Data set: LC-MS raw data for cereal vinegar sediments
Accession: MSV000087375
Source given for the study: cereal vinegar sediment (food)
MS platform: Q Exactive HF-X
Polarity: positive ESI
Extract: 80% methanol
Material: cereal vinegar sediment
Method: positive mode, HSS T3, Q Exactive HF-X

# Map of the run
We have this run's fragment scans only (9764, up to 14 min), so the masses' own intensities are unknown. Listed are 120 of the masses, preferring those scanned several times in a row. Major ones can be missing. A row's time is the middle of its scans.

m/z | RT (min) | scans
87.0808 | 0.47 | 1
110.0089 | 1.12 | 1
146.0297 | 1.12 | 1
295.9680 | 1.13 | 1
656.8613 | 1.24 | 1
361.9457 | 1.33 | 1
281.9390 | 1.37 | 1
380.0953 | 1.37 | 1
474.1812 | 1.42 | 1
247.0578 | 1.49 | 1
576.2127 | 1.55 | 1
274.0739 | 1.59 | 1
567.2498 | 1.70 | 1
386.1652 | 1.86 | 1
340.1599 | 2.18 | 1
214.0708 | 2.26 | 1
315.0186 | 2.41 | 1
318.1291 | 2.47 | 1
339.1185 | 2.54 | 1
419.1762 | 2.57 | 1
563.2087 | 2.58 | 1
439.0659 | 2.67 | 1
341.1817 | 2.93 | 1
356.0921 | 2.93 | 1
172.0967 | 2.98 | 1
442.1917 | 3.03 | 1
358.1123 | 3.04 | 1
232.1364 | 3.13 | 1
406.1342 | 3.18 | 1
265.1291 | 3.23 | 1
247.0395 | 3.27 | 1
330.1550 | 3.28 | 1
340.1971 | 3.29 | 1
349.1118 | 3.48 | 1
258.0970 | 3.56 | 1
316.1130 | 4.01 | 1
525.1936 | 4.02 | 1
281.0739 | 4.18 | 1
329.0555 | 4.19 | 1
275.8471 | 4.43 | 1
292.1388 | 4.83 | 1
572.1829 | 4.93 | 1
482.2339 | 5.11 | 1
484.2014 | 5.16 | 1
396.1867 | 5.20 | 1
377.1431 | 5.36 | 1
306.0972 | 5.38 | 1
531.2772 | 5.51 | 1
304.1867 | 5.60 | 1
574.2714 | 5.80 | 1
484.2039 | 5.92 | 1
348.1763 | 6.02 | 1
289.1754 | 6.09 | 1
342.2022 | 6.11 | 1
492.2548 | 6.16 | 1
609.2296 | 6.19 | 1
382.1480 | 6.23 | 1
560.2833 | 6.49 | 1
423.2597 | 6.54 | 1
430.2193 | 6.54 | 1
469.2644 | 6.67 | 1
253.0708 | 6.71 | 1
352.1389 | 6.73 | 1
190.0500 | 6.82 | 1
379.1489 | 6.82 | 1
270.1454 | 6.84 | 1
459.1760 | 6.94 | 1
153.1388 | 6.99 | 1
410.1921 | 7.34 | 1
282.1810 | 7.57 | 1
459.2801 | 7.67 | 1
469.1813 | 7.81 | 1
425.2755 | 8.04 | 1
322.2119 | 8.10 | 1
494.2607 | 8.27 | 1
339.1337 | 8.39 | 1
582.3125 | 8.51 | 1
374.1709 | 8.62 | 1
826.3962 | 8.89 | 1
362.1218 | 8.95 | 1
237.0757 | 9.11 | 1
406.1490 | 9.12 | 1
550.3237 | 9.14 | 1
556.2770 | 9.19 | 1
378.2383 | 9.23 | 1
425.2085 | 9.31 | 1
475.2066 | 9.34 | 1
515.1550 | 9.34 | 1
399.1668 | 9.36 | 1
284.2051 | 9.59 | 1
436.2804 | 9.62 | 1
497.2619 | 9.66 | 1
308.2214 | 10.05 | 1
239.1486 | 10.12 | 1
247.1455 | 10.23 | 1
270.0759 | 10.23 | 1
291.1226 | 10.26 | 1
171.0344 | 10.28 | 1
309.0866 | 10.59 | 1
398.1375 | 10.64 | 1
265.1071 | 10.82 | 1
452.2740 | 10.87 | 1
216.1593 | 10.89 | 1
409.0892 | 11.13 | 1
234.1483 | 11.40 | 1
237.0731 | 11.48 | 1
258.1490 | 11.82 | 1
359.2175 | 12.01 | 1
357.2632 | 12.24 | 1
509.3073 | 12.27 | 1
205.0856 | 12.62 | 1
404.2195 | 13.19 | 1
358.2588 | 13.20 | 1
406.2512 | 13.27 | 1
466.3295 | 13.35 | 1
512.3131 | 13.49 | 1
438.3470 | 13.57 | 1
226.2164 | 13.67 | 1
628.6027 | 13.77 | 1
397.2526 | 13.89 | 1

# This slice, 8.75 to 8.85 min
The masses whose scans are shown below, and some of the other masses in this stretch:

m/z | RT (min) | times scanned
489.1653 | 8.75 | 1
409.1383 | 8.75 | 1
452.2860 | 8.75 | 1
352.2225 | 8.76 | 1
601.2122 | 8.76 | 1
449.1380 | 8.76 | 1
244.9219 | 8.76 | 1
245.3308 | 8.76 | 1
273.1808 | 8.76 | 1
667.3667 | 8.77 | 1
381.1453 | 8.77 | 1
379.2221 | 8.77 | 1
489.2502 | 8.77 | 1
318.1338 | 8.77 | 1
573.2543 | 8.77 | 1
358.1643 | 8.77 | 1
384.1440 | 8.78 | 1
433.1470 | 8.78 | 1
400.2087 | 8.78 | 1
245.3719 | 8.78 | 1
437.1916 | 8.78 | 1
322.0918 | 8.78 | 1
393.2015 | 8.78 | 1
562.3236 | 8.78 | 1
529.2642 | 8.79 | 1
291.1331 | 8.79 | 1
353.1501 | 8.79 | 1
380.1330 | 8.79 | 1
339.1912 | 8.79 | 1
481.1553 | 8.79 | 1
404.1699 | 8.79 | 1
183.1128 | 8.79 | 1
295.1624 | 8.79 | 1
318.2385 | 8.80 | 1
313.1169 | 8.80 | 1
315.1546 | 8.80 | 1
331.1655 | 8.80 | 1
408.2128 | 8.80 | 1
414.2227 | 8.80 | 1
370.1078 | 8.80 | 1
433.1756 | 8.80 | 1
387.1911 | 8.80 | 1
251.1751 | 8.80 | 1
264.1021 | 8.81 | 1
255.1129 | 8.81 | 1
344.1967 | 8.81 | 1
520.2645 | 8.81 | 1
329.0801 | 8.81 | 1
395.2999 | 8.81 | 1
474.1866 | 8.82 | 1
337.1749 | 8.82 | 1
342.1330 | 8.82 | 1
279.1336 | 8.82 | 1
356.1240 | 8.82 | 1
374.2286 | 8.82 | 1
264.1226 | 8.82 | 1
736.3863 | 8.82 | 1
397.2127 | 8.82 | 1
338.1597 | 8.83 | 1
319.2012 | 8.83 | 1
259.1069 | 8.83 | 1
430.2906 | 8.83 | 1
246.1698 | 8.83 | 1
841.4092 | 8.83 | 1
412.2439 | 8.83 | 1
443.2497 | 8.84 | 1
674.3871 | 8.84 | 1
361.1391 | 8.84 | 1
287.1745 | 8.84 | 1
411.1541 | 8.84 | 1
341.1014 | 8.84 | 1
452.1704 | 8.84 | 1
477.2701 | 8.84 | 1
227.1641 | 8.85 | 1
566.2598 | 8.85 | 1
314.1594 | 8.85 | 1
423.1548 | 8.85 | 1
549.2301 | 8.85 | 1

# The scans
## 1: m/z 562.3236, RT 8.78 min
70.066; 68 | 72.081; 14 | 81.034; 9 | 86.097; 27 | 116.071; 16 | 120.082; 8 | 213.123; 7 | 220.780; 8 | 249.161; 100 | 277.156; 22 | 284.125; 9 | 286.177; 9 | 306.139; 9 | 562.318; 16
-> Ion formula probably C28H44N5O7+. (p = 0.81).
Annotated peaks: 286.177 C13H24N3O4+; 284.125 C12H18N3O5+; 277.156 C15H21N2O3+; 249.161 C14H21N2O2+; 120.082 C8H10N+; 116.071 C5H10NO2+; 86.097 C5H12N+; 81.034 C5H5O+; 72.081 C4H10N+; 70.066 C4H8N+

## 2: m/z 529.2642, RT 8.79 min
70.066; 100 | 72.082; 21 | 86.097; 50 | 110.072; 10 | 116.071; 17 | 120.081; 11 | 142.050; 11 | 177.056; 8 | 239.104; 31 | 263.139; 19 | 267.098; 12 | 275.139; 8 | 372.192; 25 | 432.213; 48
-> Fragments with one fitting formula: 142.050 C6H8NO3+, 120.081 C8H10N+, 116.071 C5H10NO2+, 110.072 C5H8N3+, 86.097 C5H12N+, 70.066 C4H8N+.

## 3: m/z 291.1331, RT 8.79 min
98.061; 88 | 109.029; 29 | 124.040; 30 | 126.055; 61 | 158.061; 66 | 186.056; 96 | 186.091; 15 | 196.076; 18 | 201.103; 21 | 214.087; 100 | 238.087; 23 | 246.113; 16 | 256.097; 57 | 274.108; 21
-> Ion formula probably C15H19N2O4+. A better scan would help confirm this. (p = 0.85).
Annotated peaks: 274.108 C15H16NO4+ loss of NH3; 256.097 C15H14NO3+ loss of H2O + NH3; 246.113 C14H16NO3+ loss of CH3NO; 238.087 C15H12NO2+ loss of 2 H2O + NH3; 214.087 C13H12NO2+ loss of C2H7NO2; 201.103 C12H13N2O+ loss of C3H6O3; 196.076 C13H10NO+; 186.091 C12H12NO+; 186.056 C11H8NO2+; 158.061 C10H8NO+; 126.055 C6H8NO2+; 124.040 C6H6NO2+; 109.029 C6H5O2+; 98.061 C5H8NO+

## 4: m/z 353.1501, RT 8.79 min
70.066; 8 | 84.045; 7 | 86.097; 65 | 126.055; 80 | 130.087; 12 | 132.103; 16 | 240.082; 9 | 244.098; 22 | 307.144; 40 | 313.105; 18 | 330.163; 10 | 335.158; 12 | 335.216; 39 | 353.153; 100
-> Ion formula probably C20H21N2O4+. A better scan would help confirm this. (p = 0.77).
Annotated peaks: 353.153 C20H21N2O4+ (precursor); 244.098 C14H14NO3+; 240.082 C18H10N+; 132.103 C6H14NO2+; 130.087 C6H12NO2+; 126.055 C6H8NO2+; 86.097 C5H12N+; 84.045 C4H6NO+; 70.066 C4H8N+

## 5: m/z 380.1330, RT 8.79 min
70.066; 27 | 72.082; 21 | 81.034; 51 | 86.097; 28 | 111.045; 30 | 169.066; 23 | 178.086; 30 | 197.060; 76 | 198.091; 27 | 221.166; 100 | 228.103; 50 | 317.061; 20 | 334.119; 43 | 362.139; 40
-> Fragments with one fitting formula: 111.045 C6H7O2+, 86.097 C5H12N+, 81.034 C5H5O+, 72.082 C4H10N+.

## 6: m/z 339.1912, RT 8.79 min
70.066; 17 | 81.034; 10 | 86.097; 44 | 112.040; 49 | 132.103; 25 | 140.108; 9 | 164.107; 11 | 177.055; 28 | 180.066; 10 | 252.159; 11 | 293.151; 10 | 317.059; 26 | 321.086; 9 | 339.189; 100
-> Mass differences fit C2H6O to 293.151. Formula candidates: C17H27N2O5+ 0.89. If right, neutral C17H26N2O5, [M+H]+. If C17H27N2O5+: fragment formulas: 293.151 C15H21N2O4+, 180.066 C9H10NO3+, 177.055 C10H9O3+, 164.107 C10H14NO+, 140.108 C8H14NO+, 132.103 C6H14NO2+, 112.040 C5H6NO2+, 86.097 C5H12N+, 81.034 C5H5O+, 70.066 C4H8N+.

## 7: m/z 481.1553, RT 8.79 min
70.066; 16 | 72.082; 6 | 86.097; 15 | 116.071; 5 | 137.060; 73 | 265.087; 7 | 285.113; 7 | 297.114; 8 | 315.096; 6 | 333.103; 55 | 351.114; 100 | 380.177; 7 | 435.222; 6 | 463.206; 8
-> Fragments with one fitting formula: 116.071 C5H10NO2+, 86.097 C5H12N+, 72.082 C4H10N+.

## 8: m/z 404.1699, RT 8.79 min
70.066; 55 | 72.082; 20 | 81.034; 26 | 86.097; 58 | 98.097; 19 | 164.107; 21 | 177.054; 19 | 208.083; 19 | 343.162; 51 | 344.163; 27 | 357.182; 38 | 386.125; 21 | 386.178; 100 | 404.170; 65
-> Fragments with one fitting formula: 98.097 C6H12N+, 86.097 C5H12N+, 81.034 C5H5O+, 72.082 C4H10N+, 70.066 C4H8N+.

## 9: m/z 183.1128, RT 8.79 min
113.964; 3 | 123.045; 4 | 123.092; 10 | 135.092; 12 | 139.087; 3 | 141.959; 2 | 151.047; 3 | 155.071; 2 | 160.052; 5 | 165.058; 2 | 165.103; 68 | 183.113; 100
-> Composition C9H15N2O2+; not identified further. (p = 0.99).
Annotated peaks: 183.113 C9H15N2O2+ (precursor); 165.103 C9H13N2O+ loss of H2O; 139.087 C7H11N2O+ loss of C2H4O; 135.092 C8H11N2+ loss of CH4O2; 123.092 C7H11N2+ loss of C2H4O2; 123.045 C7H7O2+ loss of C2H8N2

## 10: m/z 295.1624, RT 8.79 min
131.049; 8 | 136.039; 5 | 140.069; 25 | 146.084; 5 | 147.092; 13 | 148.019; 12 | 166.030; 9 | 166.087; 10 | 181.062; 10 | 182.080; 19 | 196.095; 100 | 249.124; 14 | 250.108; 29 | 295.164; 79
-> Formula candidates: C13H24N2NaO4+ 0.12.

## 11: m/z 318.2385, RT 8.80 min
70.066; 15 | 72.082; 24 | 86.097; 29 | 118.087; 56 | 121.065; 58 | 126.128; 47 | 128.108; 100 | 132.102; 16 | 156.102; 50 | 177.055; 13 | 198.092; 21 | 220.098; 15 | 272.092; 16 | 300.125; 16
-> Ion formula probably C15H32N3O4+. This spectrum alone may not be enough to confirm it. (p = 0.67).
Annotated peaks: 156.102 C8H14NO2+; 132.102 C6H14NO2+; 128.108 C7H14NO+; 126.128 C8H16N+; 121.065 C8H9O+; 118.087 C5H12NO2+; 86.097 C5H12N+; 72.082 C4H10N+; 70.066 C4H8N+

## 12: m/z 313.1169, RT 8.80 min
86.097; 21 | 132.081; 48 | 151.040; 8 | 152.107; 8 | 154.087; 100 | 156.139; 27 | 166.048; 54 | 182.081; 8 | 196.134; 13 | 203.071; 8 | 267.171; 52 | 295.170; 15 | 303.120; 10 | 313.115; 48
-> Fragments with one fitting formula: 156.139 C9H18NO+, 154.087 C8H12NO2+, 152.107 C9H14NO+, 132.081 C9H10N+, 86.097 C5H12N+.

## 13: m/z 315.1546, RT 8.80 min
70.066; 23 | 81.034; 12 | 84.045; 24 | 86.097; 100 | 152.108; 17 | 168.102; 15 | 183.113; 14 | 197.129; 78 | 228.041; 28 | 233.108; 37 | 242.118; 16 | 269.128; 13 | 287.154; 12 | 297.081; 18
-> Ion formula probably C14H23N2O6+. (p = 0.56).
Annotated peaks: 269.128 C13H19NO5+•; 197.129 C10H17N2O2+; 183.113 C9H15N2O2+; 168.102 C9H14NO2+; 152.108 C9H14NO+; 86.097 C5H12N+; 84.045 C4H6NO+; 81.034 C5H5O+; 70.066 C4H8N+

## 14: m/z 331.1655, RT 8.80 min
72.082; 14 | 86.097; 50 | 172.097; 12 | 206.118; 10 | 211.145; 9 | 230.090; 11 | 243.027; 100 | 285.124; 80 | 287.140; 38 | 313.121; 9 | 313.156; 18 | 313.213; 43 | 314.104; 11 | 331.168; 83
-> Ion formula probably C18H23N2O4+. (p = 0.83).
Annotated peaks: 331.168 C18H23N2O4+ (precursor); 313.156 C18H21N2O3+ loss of H2O; 287.140 C16H19N2O3+ loss of C2H4O; 285.124 C16H17N2O3+ loss of C2H6O; 211.145 C11H19N2O2+; 206.118 C12H16NO2+; 172.097 C8H14NO3+; 86.097 C5H12N+; 72.082 C4H10N+

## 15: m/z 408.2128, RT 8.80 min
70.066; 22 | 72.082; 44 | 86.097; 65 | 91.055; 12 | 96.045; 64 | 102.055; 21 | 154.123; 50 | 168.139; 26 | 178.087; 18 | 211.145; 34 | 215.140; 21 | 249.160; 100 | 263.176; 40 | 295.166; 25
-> Ion C20H30N3O6+, likely [M+H]+ of C20H29N3O6; structure open. (p = 0.84).
Annotated peaks: 295.166 C15H23N2O4+; 263.176 C15H23N2O2+; 249.160 C14H21N2O2+; 215.140 C10H19N2O3+; 211.145 C11H19N2O2+; 178.087 C10H12NO2+; 168.139 C10H18NO+; 154.123 C9H16NO+; 102.055 C4H8NO2+; 96.045 C5H6NO+; 91.055 C7H7+; 86.097 C5H12N+; 72.082 C4H10N+; 70.066 C4H8N+

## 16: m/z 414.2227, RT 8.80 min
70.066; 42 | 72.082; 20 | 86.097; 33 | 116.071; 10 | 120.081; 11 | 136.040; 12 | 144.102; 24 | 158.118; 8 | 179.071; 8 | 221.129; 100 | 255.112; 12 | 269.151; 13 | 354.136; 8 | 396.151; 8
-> Fragments with one fitting formula: 158.118 C8H16NO2+, 144.102 C7H14NO2+, 120.081 C8H10N+, 116.071 C5H10NO2+, 86.097 C5H12N+, 72.082 C4H10N+, 70.066 C4H8N+. Formula candidates: C19H32N3O7+ 0.44.

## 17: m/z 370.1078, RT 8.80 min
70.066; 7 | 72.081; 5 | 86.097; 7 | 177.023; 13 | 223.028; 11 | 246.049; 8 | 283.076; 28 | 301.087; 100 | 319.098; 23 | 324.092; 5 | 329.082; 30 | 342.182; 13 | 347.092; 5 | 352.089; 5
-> Fragments with one fitting formula: 86.097 C5H12N+, 72.081 C4H10N+, 70.066 C4H8N+.

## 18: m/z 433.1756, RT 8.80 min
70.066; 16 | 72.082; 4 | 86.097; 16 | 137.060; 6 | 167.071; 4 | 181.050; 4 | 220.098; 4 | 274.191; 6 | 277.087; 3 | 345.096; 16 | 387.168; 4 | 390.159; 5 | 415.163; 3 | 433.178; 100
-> Ion formula probably C25H25N2O5+. (p = 0.56).
Annotated peaks: 433.178 C25H25N2O5+ (precursor); 390.159 C23H22N2O4+•; 277.087 C18H13O3+; 220.098 C12H14NO3+; 181.050 C9H9O4+; 167.071 C9H11O3+; 137.060 C8H9O2+; 86.097 C5H12N+; 72.082 C4H10N+; 70.066 C4H8N+

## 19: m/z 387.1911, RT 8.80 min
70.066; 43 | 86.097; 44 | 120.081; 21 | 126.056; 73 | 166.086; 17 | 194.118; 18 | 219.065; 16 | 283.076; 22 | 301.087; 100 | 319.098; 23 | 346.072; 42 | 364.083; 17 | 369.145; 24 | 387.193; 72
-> Ion formula probably C21H27N2O5+. Another ion of the same compound would help confirm this. (p = 0.52).
Annotated peaks: 387.193 C21H27N2O5+ (precursor); 194.118 C11H16NO2+; 166.086 C9H12NO2+; 126.056 C6H8NO2+; 120.081 C8H10N+; 86.097 C5H12N+; 70.066 C4H8N+

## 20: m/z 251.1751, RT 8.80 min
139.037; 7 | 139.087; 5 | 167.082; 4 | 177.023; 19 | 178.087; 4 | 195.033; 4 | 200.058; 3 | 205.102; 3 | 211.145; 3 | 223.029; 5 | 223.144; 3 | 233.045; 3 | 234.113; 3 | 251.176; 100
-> Mass differences fit C2H4 to 223.144. Fragments with one fitting formula: 167.082 C8H11N2O2+, 139.087 C7H11N2O+.

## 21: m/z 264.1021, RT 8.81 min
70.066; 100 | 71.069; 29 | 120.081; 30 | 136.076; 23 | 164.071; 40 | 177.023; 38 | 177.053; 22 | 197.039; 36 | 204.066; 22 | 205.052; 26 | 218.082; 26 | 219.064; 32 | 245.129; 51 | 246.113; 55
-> Likely calcium adduct ion: CaC11H18N3O2+. (p = 0.51)

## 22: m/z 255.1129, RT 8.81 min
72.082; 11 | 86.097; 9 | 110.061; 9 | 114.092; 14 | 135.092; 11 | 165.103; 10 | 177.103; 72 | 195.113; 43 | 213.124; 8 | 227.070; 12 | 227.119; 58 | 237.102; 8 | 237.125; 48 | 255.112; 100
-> Mass differences fit CO to 227.119. Fragments with one fitting formula: 135.092 C8H11N2+, 114.092 C6H12NO+, 110.061 C6H8NO+, 86.097 C5H12N+, 72.082 C4H10N+.

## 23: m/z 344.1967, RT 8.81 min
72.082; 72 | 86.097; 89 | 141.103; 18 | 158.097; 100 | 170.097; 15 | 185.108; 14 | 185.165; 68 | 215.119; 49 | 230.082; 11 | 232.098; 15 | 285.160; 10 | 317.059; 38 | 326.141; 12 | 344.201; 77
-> Best formula C19H25N3O3 as [M+H]+; not identified further.
Annotated peaks: 344.201 C19H26N3O3+ (precursor); 232.098 C13H14NO3+; 230.082 C13H12NO3+; 215.119 C13H15N2O+; 185.165 C10H21N2O+; 185.108 C12H13N2+; 170.097 C12H12N+; 158.097 C11H12N+; 141.103 C7H13N2O+; 86.097 C5H12N+; 72.082 C4H10N+

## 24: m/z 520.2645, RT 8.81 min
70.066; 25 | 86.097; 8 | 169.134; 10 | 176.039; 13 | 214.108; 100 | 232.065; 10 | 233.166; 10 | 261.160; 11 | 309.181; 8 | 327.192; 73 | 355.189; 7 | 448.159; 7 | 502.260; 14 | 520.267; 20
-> Ion C26H38N3O8+, likely [M+H]+ of C26H37N3O8; structure open. (p = 0.82).
Annotated peaks: 520.267 C26H38N3O8+ (precursor); 327.192 C16H27N2O5+; 309.181 C16H25N2O4+; 233.166 C14H21N2O+; 214.108 C10H16NO4+; 169.134 C9H17N2O+; 86.097 C5H12N+; 70.066 C4H8N+

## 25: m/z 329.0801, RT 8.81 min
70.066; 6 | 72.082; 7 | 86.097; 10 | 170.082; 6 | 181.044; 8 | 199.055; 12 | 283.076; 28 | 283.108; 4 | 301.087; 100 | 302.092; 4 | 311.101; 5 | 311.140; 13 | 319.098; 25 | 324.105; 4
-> Mass differences fit CO to 301.087, CH2O2 to 283.076. Formula candidates: C13H17N2O6S+ 0.71. If right, neutral C13H16N2O6S, [M+H]+. If C13H17N2O6S+: assigned product ions: 301.087 C12H17N2O5S+, 283.076 C12H15N2O4S+, 199.055 C8H11N2O2S+, 181.044 C8H9N2OS+, 170.082 C8H12NO3+, 86.097 C5H12N+, 72.082 C4H10N+, 70.066 C4H8N+.

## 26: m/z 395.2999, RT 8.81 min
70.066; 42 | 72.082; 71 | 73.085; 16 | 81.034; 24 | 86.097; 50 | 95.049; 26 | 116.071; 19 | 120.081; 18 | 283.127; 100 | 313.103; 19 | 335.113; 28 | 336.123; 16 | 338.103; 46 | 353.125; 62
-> Fragments with one fitting formula: 116.071 C5H10NO2+, 95.049 C6H7O+, 86.097 C5H12N+, 81.034 C5H5O+, 72.082 C4H10N+, 70.066 C4H8N+.

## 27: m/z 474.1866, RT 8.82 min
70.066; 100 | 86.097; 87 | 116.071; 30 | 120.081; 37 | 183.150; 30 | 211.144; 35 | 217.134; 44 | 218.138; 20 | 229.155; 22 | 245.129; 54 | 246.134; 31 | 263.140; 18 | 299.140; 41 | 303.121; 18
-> Fragments with one fitting formula: 120.081 C8H10N+, 116.071 C5H10NO2+, 86.097 C5H12N+, 70.066 C4H8N+. Formula candidates: C23H28N3O8+ 0.45.

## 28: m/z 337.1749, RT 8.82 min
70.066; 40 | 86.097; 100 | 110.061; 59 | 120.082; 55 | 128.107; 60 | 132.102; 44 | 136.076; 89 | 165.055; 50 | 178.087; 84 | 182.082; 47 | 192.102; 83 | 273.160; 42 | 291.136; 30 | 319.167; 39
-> Mass differences fit H2O to 319.167, CH2O2 + H2O to 273.160. Formula candidates: C17H25N2O5+ 0.72. If right, neutral C17H24N2O5, [M+H]+. If C17H25N2O5+: peaks explained: 319.167 C17H23N2O4+, 291.136 C15H19N2O4+, 273.160 C16H21N2O2+, 192.102 C11H14NO2+, 182.082 C9H12NO3+, 178.087 C10H12NO2+, 165.055 C9H9O3+, 136.076 C8H10NO+, 132.102 C6H14NO2+, 128.107 C7H14NO+, 120.082 C8H10N+, 110.061 C6H8NO+, 86.097 C5H12N+, 70.066 C4H8N+.

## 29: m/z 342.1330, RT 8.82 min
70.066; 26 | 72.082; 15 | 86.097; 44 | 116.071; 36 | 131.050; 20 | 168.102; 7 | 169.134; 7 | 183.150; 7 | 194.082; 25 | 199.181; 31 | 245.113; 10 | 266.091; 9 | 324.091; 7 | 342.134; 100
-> Fragments with one fitting formula: 169.134 C9H17N2O+, 116.071 C5H10NO2+, 86.097 C5H12N+, 72.082 C4H10N+, 70.066 C4H8N+.

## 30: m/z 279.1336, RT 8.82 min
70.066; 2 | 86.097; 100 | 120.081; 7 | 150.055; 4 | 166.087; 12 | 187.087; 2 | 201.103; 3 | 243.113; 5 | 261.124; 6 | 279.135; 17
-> Composition C14H19N2O4+; not identified further. Possibly formed in the source. (p = 0.95).
Annotated peaks: 279.135 C14H19N2O4+ (precursor); 261.124 C14H17N2O3+ loss of H2O; 243.113 C14H15N2O2+ loss of 2 H2O; 166.087 C9H12NO2+; 120.081 C8H10N+; 86.097 C5H12N+

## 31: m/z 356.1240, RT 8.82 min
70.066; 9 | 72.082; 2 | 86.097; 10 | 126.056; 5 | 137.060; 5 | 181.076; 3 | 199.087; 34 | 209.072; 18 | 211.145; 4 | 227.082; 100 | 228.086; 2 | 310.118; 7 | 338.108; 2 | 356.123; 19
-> Level 4: C18H17N3O5 | [M+H]+.
Annotated peaks: 356.123 C18H18N3O5+ (precursor); 227.082 C13H11N2O2+; 209.072 C13H9N2O+; 199.087 C12H11N2O+; 137.060 C8H9O2+; 126.056 C6H8NO2+; 70.066 C4H8N+

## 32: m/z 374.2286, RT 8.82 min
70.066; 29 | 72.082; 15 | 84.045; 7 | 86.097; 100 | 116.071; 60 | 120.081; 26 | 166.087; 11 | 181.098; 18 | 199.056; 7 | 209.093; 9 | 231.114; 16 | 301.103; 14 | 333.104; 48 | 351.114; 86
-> Ion C17H32N3O6+, likely [M+H]+ of C17H31N3O6; structure open. A better scan would help confirm this. (p = 0.80).
Annotated peaks: 181.098 C9H13N2O2+; 166.087 C9H12NO2+; 120.081 C8H10N+; 116.071 C5H10NO2+; 86.097 C5H12N+; 84.045 C4H6NO+; 72.082 C4H10N+; 70.066 C4H8N+

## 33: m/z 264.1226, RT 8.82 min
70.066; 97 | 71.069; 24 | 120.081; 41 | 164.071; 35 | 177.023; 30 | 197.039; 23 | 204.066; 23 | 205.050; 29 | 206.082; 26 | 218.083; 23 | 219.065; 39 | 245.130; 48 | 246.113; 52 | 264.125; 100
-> Ion C14H18NO4+, likely [M+H]+ of C14H17NO4; structure open. A better scan would help confirm this. (p = 0.77).
Annotated peaks: 264.125 C14H18NO4+ (precursor); 246.113 C14H16NO3+ loss of H2O; 218.083 C12H12NO3+ loss of C2H6O; 206.082 C11H12NO3+ loss of C3H6O; 205.050 C11H9O4+ loss of C3H9N; 204.066 C11H10NO3+ loss of C3H8O; 164.071 C9H10NO2+; 120.081 C8H10N+; 70.066 C4H8N+

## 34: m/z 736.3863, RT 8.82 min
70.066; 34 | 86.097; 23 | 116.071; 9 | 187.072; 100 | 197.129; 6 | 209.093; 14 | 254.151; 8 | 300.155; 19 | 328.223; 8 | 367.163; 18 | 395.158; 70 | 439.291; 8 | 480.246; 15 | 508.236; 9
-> Ion C34H54N7O11+, likely [M+H]+ of C34H53N7O11; structure open. (p = 0.98).
Annotated peaks: 480.246 C21H38NO11+; 367.163 C16H23N4O6+; 254.151 C12H20N3O3+; 209.093 C10H13N2O3+; 197.129 C10H17N2O2+; 187.072 C7H11N2O4+; 116.071 C5H10NO2+; 86.097 C5H12N+; 70.066 C4H8N+

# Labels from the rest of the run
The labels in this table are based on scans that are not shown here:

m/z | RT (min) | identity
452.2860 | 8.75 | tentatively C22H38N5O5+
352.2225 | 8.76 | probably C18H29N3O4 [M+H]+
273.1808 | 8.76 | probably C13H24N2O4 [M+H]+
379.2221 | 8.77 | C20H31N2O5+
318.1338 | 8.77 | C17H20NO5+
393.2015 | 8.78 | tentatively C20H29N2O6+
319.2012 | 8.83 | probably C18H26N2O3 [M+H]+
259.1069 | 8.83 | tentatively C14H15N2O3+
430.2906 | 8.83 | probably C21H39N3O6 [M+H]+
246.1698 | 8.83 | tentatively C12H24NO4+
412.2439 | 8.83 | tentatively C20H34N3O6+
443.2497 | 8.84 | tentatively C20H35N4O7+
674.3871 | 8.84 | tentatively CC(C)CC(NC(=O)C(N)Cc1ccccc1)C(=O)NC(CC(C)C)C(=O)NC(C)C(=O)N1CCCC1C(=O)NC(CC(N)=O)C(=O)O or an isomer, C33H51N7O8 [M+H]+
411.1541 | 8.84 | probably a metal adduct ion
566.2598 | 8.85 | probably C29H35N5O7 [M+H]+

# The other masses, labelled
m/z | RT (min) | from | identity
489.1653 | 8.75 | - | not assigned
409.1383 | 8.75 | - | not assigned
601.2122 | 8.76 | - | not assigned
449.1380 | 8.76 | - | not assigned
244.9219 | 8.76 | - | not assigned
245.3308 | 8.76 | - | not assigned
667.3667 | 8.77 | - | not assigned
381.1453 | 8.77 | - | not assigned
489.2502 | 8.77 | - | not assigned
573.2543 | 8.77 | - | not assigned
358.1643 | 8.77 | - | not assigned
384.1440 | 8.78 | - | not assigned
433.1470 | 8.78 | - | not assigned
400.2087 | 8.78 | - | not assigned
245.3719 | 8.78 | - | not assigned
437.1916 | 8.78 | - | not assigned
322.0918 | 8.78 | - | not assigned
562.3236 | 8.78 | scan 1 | tentatively C28H44N5O7+
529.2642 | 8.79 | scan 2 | not assigned
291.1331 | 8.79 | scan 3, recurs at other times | tentatively C15H19N2O4+ (perhaps background, or a peak's tail)
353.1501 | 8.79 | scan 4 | tentatively C20H21N2O4+
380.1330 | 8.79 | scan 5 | not assigned
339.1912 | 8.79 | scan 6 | not assigned
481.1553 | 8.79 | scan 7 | not assigned
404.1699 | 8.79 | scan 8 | not assigned
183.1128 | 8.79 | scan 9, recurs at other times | C9H15N2O2+ (perhaps background, or a peak's tail)
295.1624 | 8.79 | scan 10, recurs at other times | not assigned (perhaps background, or a peak's tail)
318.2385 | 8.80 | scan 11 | tentatively C15H32N3O4+
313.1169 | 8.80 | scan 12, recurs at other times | not assigned (perhaps background, or a peak's tail)
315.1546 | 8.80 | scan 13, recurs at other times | tentatively C14H23N2O6+ (perhaps background, or a peak's tail)
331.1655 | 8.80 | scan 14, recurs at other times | tentatively C18H23N2O4+ (perhaps background, or a peak's tail)
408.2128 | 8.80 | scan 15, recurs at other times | probably C20H29N3O6 [M+H]+ (perhaps background, or a peak's tail)
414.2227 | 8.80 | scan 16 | not assigned
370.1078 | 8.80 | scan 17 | not assigned
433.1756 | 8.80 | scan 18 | tentatively C25H25N2O5+
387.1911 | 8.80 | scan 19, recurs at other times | tentatively C21H27N2O5+ (perhaps background, or a peak's tail)
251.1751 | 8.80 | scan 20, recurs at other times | not assigned (perhaps background, or a peak's tail)
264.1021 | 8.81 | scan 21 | probably a calcium adduct ion
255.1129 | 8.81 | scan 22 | not assigned
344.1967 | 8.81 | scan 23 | probably C19H25N3O3 [M+H]+
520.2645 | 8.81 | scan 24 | probably C26H37N3O8 [M+H]+
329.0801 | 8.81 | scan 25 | not assigned
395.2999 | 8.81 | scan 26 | not assigned
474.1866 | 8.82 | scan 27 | not assigned
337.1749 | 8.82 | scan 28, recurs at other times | not assigned (perhaps background, or a peak's tail)
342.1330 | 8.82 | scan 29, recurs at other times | not assigned (perhaps background, or a peak's tail)
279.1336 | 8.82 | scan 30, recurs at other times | probably C14H19N2O4+ (perhaps background, or a peak's tail)
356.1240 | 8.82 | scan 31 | probably C18H17N3O5 [M+H]+
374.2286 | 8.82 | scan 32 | probably C17H31N3O6 [M+H]+
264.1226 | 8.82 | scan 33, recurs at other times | probably C14H17NO4 [M+H]+ (perhaps background, or a peak's tail)
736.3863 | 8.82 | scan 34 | probably C34H53N7O11 [M+H]+
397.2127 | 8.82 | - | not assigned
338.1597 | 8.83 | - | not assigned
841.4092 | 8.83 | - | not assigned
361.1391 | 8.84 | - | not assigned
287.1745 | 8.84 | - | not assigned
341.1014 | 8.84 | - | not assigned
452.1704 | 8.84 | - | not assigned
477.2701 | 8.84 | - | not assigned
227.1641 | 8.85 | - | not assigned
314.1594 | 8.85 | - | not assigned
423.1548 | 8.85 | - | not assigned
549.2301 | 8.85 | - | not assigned